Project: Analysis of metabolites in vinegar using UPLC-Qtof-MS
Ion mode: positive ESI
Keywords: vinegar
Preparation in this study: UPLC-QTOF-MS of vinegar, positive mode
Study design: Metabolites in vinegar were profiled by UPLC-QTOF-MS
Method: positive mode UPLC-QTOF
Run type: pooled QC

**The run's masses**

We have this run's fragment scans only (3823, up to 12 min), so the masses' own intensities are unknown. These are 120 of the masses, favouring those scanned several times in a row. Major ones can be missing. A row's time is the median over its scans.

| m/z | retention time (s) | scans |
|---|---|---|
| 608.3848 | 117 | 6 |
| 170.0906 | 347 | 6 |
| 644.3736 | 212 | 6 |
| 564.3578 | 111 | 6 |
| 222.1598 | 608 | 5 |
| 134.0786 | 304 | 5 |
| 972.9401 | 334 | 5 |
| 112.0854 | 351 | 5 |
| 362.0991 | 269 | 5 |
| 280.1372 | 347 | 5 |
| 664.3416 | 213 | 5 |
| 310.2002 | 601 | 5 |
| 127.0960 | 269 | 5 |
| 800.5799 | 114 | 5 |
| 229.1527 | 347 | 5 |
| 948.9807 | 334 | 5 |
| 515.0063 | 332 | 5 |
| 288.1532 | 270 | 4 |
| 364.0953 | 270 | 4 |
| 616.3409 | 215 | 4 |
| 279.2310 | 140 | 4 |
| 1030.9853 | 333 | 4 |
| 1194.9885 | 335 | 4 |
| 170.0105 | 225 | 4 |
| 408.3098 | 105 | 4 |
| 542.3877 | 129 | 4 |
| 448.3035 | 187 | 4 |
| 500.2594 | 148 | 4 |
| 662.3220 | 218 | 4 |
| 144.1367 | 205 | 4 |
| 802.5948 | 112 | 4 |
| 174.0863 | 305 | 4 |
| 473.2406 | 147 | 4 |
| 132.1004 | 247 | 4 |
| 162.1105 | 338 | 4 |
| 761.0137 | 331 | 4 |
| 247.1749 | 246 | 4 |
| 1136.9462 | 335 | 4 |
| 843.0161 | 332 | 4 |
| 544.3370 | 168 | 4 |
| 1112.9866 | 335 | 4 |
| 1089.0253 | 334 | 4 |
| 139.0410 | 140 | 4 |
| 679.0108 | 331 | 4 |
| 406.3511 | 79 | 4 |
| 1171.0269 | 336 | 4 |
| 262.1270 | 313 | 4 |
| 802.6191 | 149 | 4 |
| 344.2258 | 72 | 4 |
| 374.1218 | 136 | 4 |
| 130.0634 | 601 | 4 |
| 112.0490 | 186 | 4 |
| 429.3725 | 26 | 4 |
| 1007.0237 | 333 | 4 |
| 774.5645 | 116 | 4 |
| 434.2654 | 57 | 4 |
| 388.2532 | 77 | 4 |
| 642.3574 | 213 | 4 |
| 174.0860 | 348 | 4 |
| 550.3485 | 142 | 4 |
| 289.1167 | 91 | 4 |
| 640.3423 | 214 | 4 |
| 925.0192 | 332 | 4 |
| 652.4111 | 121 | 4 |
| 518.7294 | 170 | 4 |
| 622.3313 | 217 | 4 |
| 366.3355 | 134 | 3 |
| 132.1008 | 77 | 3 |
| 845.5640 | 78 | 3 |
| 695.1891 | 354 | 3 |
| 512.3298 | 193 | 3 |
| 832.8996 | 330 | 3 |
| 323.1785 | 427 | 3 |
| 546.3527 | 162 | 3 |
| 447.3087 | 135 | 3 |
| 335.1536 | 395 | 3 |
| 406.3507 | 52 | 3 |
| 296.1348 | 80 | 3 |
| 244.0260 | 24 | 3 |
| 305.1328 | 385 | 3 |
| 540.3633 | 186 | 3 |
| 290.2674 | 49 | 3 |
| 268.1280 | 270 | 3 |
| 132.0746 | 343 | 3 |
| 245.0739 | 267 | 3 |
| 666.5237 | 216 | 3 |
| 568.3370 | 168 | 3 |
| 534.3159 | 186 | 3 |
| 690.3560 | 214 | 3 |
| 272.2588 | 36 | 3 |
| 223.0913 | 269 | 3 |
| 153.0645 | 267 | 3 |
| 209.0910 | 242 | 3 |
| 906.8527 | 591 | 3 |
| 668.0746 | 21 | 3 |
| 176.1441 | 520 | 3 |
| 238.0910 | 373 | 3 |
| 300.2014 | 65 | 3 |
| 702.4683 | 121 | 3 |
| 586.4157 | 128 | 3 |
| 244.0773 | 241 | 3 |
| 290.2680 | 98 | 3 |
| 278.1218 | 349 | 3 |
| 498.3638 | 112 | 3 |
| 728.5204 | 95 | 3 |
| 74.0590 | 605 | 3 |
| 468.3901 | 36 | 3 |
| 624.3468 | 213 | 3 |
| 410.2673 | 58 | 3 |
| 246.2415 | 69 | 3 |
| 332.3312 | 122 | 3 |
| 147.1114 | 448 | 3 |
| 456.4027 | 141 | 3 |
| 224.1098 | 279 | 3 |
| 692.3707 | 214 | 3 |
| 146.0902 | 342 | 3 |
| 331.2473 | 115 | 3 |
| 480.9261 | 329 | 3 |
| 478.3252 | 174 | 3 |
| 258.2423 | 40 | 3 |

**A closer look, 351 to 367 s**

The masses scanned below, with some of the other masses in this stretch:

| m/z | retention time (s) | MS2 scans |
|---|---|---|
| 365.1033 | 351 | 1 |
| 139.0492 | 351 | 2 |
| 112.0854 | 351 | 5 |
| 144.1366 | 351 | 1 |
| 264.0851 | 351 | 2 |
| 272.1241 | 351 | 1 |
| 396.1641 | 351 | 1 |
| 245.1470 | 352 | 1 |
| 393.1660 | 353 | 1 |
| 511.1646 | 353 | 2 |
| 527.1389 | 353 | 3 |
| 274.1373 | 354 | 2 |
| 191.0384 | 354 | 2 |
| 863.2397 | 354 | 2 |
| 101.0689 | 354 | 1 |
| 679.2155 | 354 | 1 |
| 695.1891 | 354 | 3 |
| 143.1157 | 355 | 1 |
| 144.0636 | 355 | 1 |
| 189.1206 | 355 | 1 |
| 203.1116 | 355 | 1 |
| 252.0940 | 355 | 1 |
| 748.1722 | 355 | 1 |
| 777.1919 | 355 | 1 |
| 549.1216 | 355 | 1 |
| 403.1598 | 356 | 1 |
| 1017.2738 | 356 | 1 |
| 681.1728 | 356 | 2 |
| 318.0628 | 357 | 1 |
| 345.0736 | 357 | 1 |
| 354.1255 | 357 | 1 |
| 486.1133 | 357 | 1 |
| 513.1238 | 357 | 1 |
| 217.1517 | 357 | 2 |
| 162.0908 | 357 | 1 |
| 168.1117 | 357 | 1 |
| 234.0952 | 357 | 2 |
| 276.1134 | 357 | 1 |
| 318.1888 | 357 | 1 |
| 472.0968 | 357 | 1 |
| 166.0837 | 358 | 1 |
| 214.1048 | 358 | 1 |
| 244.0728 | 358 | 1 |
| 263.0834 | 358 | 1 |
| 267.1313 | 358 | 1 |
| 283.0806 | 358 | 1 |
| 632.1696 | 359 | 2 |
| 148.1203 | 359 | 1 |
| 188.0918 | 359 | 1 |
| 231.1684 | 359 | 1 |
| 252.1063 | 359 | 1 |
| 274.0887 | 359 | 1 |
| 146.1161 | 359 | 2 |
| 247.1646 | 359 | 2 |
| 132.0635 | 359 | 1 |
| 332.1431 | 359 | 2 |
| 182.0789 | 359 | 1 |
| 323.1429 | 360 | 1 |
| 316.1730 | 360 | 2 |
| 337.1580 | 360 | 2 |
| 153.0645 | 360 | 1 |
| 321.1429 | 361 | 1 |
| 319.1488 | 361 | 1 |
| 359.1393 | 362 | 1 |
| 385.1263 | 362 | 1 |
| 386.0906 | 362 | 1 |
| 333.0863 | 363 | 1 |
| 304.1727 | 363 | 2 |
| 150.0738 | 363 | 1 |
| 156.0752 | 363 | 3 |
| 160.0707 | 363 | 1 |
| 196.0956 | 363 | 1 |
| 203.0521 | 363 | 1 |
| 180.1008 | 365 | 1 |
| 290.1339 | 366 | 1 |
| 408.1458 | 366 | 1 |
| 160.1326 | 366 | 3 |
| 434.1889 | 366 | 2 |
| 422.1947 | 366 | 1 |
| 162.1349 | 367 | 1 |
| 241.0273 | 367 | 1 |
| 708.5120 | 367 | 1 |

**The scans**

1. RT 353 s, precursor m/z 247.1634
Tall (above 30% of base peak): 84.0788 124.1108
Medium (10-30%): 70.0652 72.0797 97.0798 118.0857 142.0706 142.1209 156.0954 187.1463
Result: Tentative composition C11H23N2O4+.
Annotated peaks: 70.0652 C4H8N+ | 72.0797 C4H10N+ | 84.0788 C5H10N+ | 118.0857 C5H12NO2+ | 124.1108 C8H14N+ | 142.1209 C8H16NO+

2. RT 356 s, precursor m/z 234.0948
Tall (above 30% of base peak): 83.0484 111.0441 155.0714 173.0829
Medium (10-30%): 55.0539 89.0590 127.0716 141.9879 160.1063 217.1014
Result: Composition C9H16NO6+; not identified further. This ion alone may not settle the call.

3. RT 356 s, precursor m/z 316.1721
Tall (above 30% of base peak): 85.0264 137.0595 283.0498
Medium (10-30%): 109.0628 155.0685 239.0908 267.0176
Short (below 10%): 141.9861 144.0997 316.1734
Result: Level 3: CAR 8:2;O2 | C15H25NO6 | [M+H]+.
Annotated peaks: 85.0264 C4H5O2+ | 109.0628 C7H9O+ | 137.0595 C8H9O2+ | 144.0997 C7H14NO2+ | 155.0685 C8H11O3+ | 239.0908 C12H15O5+ | 316.1734 C15H26NO6+ (precursor)

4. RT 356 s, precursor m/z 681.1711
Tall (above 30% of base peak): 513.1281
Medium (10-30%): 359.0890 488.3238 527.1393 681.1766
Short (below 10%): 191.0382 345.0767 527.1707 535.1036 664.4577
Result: No annotation.

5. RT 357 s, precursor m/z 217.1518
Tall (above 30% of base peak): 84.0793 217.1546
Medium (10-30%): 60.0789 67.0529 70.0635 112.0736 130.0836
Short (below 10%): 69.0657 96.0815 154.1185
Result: Likely formula C10H20N2O3 ([M+H]+, ion C10H21N2O3+). Class: Carboxylic acids and derivatives.
Annotated peaks: 60.0789 C3H10N+ | 67.0529 C5H7+ | 70.0635 C4H8N+ | 84.0793 C5H10N+ | 96.0815 C6H10N+ | 112.0736 C6H10NO+ | 130.0836 C6H12NO2+ | 217.1546 C10H21N2O3+ (precursor)

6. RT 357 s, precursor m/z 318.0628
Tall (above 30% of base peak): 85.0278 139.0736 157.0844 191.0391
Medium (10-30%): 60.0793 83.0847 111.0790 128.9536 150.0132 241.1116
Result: By mass alone: 83.0847 C6H11+, 60.0793 C3H10N+.

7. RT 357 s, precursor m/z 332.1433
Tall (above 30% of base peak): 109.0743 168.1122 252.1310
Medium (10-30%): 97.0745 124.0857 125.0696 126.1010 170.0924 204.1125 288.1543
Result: Likely formula C13H21N3O7 ([M+H]+, ion C13H22N3O7+).
Chance of each structure for C13H21N3O7 [M+H]+: 0.08 Cn1cnc(CC(NCC(=O)C(O)C(O)C(O)CO)C(=O)O)c1 (in silico) | 0.04 Cn1cnc(CC(NCC2(O)OC(CO)C(O)C2O)C(=O)O)c1 (in silico) | 0.88 none of these
Annotated peaks: 97.0745 C5H9N2+ | 109.0743 C6H9N2+ | 124.0857 C6H10N3+ | 125.0696 C6H9N2O+ | 126.1010 C6H12N3+ | 168.1122 C8H14N3O+ | 170.0924 C7H12N3O2+ | 204.1125 C11H14N3O+ | 252.1310 C12H18N3O3+ | 288.1543 C12H22N3O5+

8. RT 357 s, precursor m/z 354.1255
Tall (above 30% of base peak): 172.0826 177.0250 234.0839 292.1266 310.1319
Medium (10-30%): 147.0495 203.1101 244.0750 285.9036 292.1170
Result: Elutes with scan 7, and the two masses fit one molecule, C13H21N3O7, as [M+H]+ there and [M+Na]+ here. The ion is then C13H21N3NaO7+.
Annotated peaks: 172.0826 C8H11N3Na+ | 177.0250 C6H6N2NaO3+ | 244.0750 C8H15NNaO6+ | 292.1266 C12H19N3NaO4+ | 310.1319 C12H21N3NaO5+

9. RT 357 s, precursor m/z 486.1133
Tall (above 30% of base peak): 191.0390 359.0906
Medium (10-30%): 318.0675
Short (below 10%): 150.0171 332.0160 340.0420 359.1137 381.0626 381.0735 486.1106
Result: Formula candidates: C27H20NO8+, score 0.11; C19H24N3O10S+, score 0.10.

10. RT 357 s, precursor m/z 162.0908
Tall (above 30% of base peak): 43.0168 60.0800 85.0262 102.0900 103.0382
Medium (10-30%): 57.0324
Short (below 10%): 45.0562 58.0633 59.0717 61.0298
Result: By mass alone: 57.0324 C3H5O+, 43.0168 C2H3O+.

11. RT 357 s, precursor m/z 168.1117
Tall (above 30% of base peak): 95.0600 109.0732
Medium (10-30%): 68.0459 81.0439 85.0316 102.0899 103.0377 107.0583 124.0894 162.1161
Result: Likely formula C8H13N3O ([M+H]+, ion C8H14N3O+).

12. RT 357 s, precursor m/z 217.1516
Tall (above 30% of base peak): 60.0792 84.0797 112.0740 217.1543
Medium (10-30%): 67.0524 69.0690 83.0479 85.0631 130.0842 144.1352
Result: Likely formula C10H20N2O3 ([M+H]+, ion C10H21N2O3+). Class: Carboxylic acids and derivatives.
Annotated peaks: 60.0792 C3H10N+ | 67.0524 C5H7+ | 69.0690 C5H9+ | 83.0479 C5H7O+ | 84.0797 C5H10N+ | 85.0631 C5H9O+ | 112.0740 C6H10NO+ | 130.0842 C6H12NO2+ | 217.1543 C10H21N2O3+ (precursor)

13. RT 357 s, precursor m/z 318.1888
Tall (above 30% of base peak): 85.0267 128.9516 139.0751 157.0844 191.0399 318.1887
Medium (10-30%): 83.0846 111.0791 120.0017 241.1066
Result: Level 3: CAR 8:1;O2 | C15H27NO6 | [M+H]+.
Annotated peaks: 83.0846 C6H11+ | 85.0267 C4H5O2+ | 111.0791 C7H11O+ | 139.0751 C8H11O2+ | 157.0844 C8H13O3+ | 241.1066 C12H17O5+ | 318.1887 C15H28NO6+ (precursor)

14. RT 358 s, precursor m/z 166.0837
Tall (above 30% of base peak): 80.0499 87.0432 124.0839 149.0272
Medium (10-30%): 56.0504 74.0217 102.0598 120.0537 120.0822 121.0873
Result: By mass alone: 87.0432 C4H7O2+, 74.0217 C2H4NO2+, 56.0504 C3H6N+.

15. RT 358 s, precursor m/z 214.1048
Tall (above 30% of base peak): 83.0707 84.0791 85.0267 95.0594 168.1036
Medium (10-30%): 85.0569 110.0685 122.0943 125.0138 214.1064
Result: By mass alone: 84.0791 C5H10N+. Formula candidates: C10H16NO4+, score 0.23.

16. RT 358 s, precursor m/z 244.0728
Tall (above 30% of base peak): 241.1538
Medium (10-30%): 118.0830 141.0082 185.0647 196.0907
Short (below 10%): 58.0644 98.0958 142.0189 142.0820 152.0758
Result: By mass alone: 98.0958 C6H12N+, 58.0644 C3H8N+.

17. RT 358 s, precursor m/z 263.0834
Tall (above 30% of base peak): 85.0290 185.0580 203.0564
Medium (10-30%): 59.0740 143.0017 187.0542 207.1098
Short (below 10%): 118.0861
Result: By mass alone: 118.0861 C5H12NO2+, 85.0290 C4H5O2+.

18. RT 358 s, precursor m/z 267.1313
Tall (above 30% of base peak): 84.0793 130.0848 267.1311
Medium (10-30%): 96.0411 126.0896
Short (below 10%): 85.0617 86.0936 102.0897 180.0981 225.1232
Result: Likely formula C13H18N2O4 ([M+H]+, ion C13H19N2O4+). Class: Carboxylic acids and derivatives.
Chance of each structure for C13H18N2O4 [M+H]+: 0.12 CC(=O)NC(CCCCn1ccc(=O)cc1)C(=O)O (in silico) | 0.03 CC(=O)NC(CCCC[n+]1cccc(O)c1)C(=O)[O-] (in silico) | 0.85 none of these
Annotated peaks: 84.0793 C5H10N+ | 102.0897 C5H12NO+ | 126.0896 C7H12NO+ | 130.0848 C6H12NO2+ | 225.1232 C11H17N2O3+ | 267.1311 C13H19N2O4+ (precursor)

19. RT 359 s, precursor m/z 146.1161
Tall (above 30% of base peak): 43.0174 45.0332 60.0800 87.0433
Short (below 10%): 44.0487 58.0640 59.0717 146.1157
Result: Putatively Deoxycarnitine (C7H16NO2, [M]+): C[N+](C)(C)CCCC(=O)O. Compound class: Fatty Acyls.
Annotated peaks: 43.0174 C2H3O+ | 44.0487 C2H6N+ | 45.0332 C2H5O+ | 58.0640 C3H8N+ dimethyliminium | 60.0800 C3H10N+ protonated trimethylamine | 87.0433 C4H7O2+ | 146.1157 C7H16NO2+ (precursor)

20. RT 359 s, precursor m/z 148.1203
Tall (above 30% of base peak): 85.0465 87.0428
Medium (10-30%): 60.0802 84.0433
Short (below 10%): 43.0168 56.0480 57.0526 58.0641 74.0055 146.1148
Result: Unknown.

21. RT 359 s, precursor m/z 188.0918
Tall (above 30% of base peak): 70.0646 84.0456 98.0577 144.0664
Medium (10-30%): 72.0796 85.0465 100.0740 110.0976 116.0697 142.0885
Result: Likely formula C8H13NO4 ([M+H]+, ion C8H14NO4+).
Annotated peaks: 70.0646 C4H8N+ | 72.0796 C4H10N+ | 84.0456 C4H6NO+ | 98.0577 C5H8NO+ | 100.0740 C5H10NO+ | 110.0976 C7H12N+ | 116.0697 C5H10NO2+ | 144.0664 C6H10NO3+

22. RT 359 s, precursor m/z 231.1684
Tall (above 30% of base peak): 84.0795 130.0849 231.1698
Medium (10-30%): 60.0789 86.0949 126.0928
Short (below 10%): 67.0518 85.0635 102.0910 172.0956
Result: Likely (5-acetamido-5-carboxypentyl)-trimethylazanium, CC(=O)NC(CCCC[N+](C)(C)C)C(=O)O (C11H23N2O3, [M]+). Class: Carboxylic acids and derivatives.
Chance of each structure for C11H23N2O3 [M]+: 0.74 (5-acetamido-5-carboxypentyl)-trimethylazanium, CC(=O)NC(CCCC[N+](C)(C)C)C(=O)O | 0.26 none of these
Annotated peaks: 60.0789 C3H10N+ protonated trimethylamine | 84.0795 C5H10N+ | 85.0635 C5H9O+ | 86.0949 C5H12N+ | 102.0910 C5H12NO+ | 130.0849 C6H12NO2+ | 172.0956 C8H14NO3+ | 231.1698 C11H23N2O3+ (precursor)

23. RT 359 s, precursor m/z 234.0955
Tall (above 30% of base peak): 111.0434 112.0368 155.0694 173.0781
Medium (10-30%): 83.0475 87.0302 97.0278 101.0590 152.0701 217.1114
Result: Tentative composition C9H16NO6+.
Annotated peaks: 83.0475 C5H7O+ | 97.0278 C5H5O2+ | 101.0590 C5H9O2+ | 111.0434 C6H7O2+ | 112.0368 C5H6NO2+ | 152.0701 C8H10NO2+ | 155.0694 C8H11O3+ | 173.0781 C8H13O4+

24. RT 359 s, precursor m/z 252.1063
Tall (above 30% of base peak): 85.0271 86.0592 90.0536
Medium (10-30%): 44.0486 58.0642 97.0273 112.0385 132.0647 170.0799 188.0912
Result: Likely formula C9H17NO7 ([M+H]+, ion C9H18NO7+).
Chance of each structure for C9H17NO7 [M+H]+: 0.10 CC(NC(C=O)C(O)C(O)C(O)CO)C(=O)O | 0.06 N-(1-deoxy-fructopyranos-1-yl)-alanine betaine, CC(NCC1(O)OCC(O)C(O)C1O)C(=O)O | 0.05 N-(1-Deoxy-1-fructosyl)alanine, CC(NCC1(O)OC(CO)C(O)C1O)C(=O)O | 0.79 none of these
Annotated peaks: 44.0486 C2H6N+ | 58.0642 C3H8N+ | 85.0271 C4H5O2+ | 86.0592 C4H8NO+ | 90.0536 C3H8NO2+ | 97.0273 C5H5O2+ | 112.0385 C5H6NO2+ | 132.0647 C5H10NO3+ | 170.0799 C8H12NO3+ | 188.0912 C8H14NO4+

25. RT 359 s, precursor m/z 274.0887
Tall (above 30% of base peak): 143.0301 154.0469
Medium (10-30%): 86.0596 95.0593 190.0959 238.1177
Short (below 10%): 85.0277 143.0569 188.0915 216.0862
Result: Comes out with scan 24, and together they fit one molecule, C9H17NO7, as [M+H]+ there and [M+Na]+ here. That would make the ion C9H17NNaO7+.
Annotated peaks: 85.0277 C4H5O2+ | 86.0596 C4H8NO+ | 143.0301 C4H8NaO4+ | 154.0469 C5H9NNaO3+ | 188.0915 C8H14NO4+ | 216.0862 C9H14NO5+

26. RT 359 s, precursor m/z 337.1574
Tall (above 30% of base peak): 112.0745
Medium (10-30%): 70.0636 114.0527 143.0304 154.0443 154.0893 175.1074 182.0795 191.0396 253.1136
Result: Mass differences fit C6H10O5 to 175.1074. By mass alone: 70.0636 C4H8N+.

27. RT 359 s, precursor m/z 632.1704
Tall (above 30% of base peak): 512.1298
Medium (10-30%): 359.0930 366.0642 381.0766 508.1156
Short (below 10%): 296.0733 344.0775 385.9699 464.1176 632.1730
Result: Formula candidates: C33H30NO12+, score 0.13.

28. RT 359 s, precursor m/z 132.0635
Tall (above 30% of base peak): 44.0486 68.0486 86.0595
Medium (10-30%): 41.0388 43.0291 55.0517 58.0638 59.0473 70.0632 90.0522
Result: [M+H]+ of C5H9NO3; a weak lead is N-acetylalanine, CC(=O)NC(C)C(=O)O or something close to it.
Chance of each structure for C5H9NO3 [M+H]+: 0.15 N-acetylalanine, CC(=O)NC(C)C(=O)O | 0.85 none of these
Annotated peaks: 41.0388 C3H5+ | 44.0486 C2H6N+ | 58.0638 C3H8N+ | 59.0473 C3H7O+ | 68.0486 C4H6N+ | 70.0632 C4H8N+ | 86.0595 C4H8NO+

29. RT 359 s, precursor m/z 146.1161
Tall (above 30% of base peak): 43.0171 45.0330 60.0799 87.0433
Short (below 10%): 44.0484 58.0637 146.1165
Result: C7H16NO2, seen as [M]+. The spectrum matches Deoxycarnitine, C[N+](C)(C)CCCC(=O)O (MSI level 2).
Annotated peaks: 43.0171 C2H3O+ | 44.0484 C2H6N+ | 45.0330 C2H5O+ | 58.0637 C3H8N+ dimethyliminium | 60.0799 C3H10N+ protonated trimethylamine | 87.0433 C4H7O2+ | 146.1165 C7H16NO2+ (precursor)

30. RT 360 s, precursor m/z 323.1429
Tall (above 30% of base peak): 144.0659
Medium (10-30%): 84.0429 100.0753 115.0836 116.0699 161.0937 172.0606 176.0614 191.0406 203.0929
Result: Composition C12H23N2O8+; not identified further. This ion alone may not settle the call.
Annotated peaks: 84.0429 C4H6NO+ | 100.0753 C5H10NO+ | 116.0699 C5H10NO2+ | 144.0659 C6H10NO3+ | 161.0937 C11H13O+ | 172.0606 C7H10NO4+

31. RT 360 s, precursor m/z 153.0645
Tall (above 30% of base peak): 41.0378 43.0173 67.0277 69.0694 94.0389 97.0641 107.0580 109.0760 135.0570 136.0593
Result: Mass differences fit CO2 to 109.0760. By mass alone: 109.0760 C6H9N2+, 69.0694 C5H9+, 67.0277 C3H3N2+, 43.0173 C2H3O+, 41.0378 C3H5+.

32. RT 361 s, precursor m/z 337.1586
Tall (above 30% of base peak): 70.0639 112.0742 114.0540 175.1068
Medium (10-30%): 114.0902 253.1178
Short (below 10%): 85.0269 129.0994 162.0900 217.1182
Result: Mass differences fit C6H10O5 to 175.1068. By mass alone: 70.0639 C4H8N+. Formula candidates: C13H25N2O8+, score 0.30.

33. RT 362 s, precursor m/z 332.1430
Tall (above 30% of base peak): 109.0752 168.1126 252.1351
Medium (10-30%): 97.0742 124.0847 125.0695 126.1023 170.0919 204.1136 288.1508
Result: Likely formula C13H21N3O7 ([M+H]+, ion C13H22N3O7+).
Chance of each structure for C13H21N3O7 [M+H]+: 0.08 Cn1cnc(CC(NCC(=O)C(O)C(O)C(O)CO)C(=O)O)c1 (in silico) | 0.04 Cn1cnc(CC(NCC2(O)OC(CO)C(O)C2O)C(=O)O)c1 (in silico) | 0.88 none of these
Annotated peaks: 97.0742 C5H9N2+ | 109.0752 C6H9N2+ | 124.0847 C6H10N3+ | 125.0695 C6H9N2O+ | 126.1023 C6H12N3+ | 168.1126 C8H14N3O+ | 170.0919 C7H12N3O2+ | 204.1136 C11H14N3O+ | 252.1351 C12H18N3O3+ | 288.1508 C12H22N3O5+

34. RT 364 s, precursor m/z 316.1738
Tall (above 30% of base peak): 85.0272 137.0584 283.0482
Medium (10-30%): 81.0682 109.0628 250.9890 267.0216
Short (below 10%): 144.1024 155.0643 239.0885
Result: Level 3: CAR 8:2;O2 | C15H25NO6 | [M+H]+.
Annotated peaks: 81.0682 C6H9+ | 85.0272 C4H5O2+ | 109.0628 C7H9O+ | 137.0584 C8H9O2+ | 144.1024 C7H14NO2+ | 239.0885 C12H15O5+

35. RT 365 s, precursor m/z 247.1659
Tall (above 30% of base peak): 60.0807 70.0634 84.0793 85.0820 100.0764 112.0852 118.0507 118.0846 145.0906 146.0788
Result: By mass alone: 118.0846 C5H12NO2+, 84.0793 C5H10N+, 70.0634 C4H8N+, 60.0807 C3H10N+.

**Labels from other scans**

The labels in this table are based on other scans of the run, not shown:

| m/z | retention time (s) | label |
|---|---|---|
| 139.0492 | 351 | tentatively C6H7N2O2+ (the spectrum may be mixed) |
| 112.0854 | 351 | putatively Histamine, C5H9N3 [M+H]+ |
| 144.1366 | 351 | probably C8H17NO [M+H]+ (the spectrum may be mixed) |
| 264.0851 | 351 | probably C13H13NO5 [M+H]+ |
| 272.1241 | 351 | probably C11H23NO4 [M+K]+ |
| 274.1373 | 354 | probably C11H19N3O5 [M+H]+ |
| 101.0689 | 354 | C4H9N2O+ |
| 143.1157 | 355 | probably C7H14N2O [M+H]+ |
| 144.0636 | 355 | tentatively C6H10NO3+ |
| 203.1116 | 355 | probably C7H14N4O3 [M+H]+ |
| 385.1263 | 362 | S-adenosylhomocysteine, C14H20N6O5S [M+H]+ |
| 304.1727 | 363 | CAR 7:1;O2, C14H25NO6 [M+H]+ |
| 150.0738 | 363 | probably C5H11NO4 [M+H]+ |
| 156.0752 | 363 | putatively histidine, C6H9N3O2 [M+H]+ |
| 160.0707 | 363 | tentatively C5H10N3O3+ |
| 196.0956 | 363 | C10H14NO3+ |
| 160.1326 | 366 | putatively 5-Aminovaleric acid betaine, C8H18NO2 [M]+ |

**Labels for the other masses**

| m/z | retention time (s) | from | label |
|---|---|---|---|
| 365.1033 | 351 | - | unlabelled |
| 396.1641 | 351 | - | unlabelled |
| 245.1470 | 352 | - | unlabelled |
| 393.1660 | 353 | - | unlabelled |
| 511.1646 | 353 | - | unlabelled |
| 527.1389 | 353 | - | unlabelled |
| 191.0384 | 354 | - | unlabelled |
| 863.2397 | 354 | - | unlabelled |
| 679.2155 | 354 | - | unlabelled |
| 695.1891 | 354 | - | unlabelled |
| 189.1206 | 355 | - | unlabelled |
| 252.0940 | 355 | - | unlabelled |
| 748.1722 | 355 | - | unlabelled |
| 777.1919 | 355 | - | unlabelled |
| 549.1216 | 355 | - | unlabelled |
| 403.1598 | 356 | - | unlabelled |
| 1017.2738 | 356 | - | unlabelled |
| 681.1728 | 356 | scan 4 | unlabelled |
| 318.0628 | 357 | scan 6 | unlabelled |
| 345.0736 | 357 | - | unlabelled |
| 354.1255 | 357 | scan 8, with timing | probably [M+Na]+ of the molecule that gives 332.1431 (C13H21N3O7) |
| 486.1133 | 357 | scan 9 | unlabelled |
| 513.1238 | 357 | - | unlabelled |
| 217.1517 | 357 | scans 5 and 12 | probably C10H20N2O3 [M+H]+ |
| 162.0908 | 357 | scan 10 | unlabelled |
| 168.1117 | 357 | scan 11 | probably C8H13N3O [M+H]+ |
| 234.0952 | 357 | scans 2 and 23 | probably C9H16NO6+ |
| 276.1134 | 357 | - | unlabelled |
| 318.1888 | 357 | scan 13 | CAR 8:1;O2, C15H27NO6 [M+H]+ |
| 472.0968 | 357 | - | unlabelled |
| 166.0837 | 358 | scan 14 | unlabelled |
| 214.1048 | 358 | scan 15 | unlabelled |
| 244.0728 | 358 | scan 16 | unlabelled |
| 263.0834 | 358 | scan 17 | unlabelled |
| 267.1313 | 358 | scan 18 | probably C13H18N2O4 [M+H]+ |
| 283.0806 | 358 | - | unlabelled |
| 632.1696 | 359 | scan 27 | unlabelled |
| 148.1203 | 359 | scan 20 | unlabelled |
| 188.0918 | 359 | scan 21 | probably C8H13NO4 [M+H]+ |
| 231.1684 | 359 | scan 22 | likely (5-acetamido-5-carboxypentyl)-trimethylazanium, C11H23N2O3 [M]+ |
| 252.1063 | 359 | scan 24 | probably C9H17NO7 [M+H]+ |
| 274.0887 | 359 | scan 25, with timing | probably [M+Na]+ of the molecule that gives 252.1063 (C9H17NO7) |
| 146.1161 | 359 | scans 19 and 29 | putatively Deoxycarnitine, C7H16NO2 [M]+ |
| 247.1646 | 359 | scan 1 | tentatively C11H23N2O4+ |
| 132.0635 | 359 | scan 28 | tentatively N-acetylalanine or an isomer, C5H9NO3 [M+H]+ |
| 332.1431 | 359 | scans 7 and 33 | probably C13H21N3O7 [M+H]+ |
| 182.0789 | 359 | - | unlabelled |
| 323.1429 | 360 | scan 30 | probably C12H23N2O8+ |
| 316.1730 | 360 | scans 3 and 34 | CAR 8:2;O2, C15H25NO6 [M+H]+ |
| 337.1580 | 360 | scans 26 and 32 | unlabelled |
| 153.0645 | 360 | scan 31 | unlabelled |
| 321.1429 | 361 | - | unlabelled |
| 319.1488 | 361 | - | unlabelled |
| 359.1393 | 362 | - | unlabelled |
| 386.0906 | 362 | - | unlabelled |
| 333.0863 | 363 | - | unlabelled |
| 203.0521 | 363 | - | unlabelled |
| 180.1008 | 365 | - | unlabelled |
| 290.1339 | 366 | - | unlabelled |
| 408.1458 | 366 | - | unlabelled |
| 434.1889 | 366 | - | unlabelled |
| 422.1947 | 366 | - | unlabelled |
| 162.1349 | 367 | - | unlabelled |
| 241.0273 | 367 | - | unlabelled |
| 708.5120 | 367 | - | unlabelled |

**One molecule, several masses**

- At 359 s, 2 masses probably come from one molecule, C9H17NO7: 252.1063 [M+H]+ and 274.0887 [M+Na]+.
- At 359 s, 2 masses probably come from one molecule, C13H21N3O7: 332.1431 [M+H]+ and 354.1255 [M+Na]+.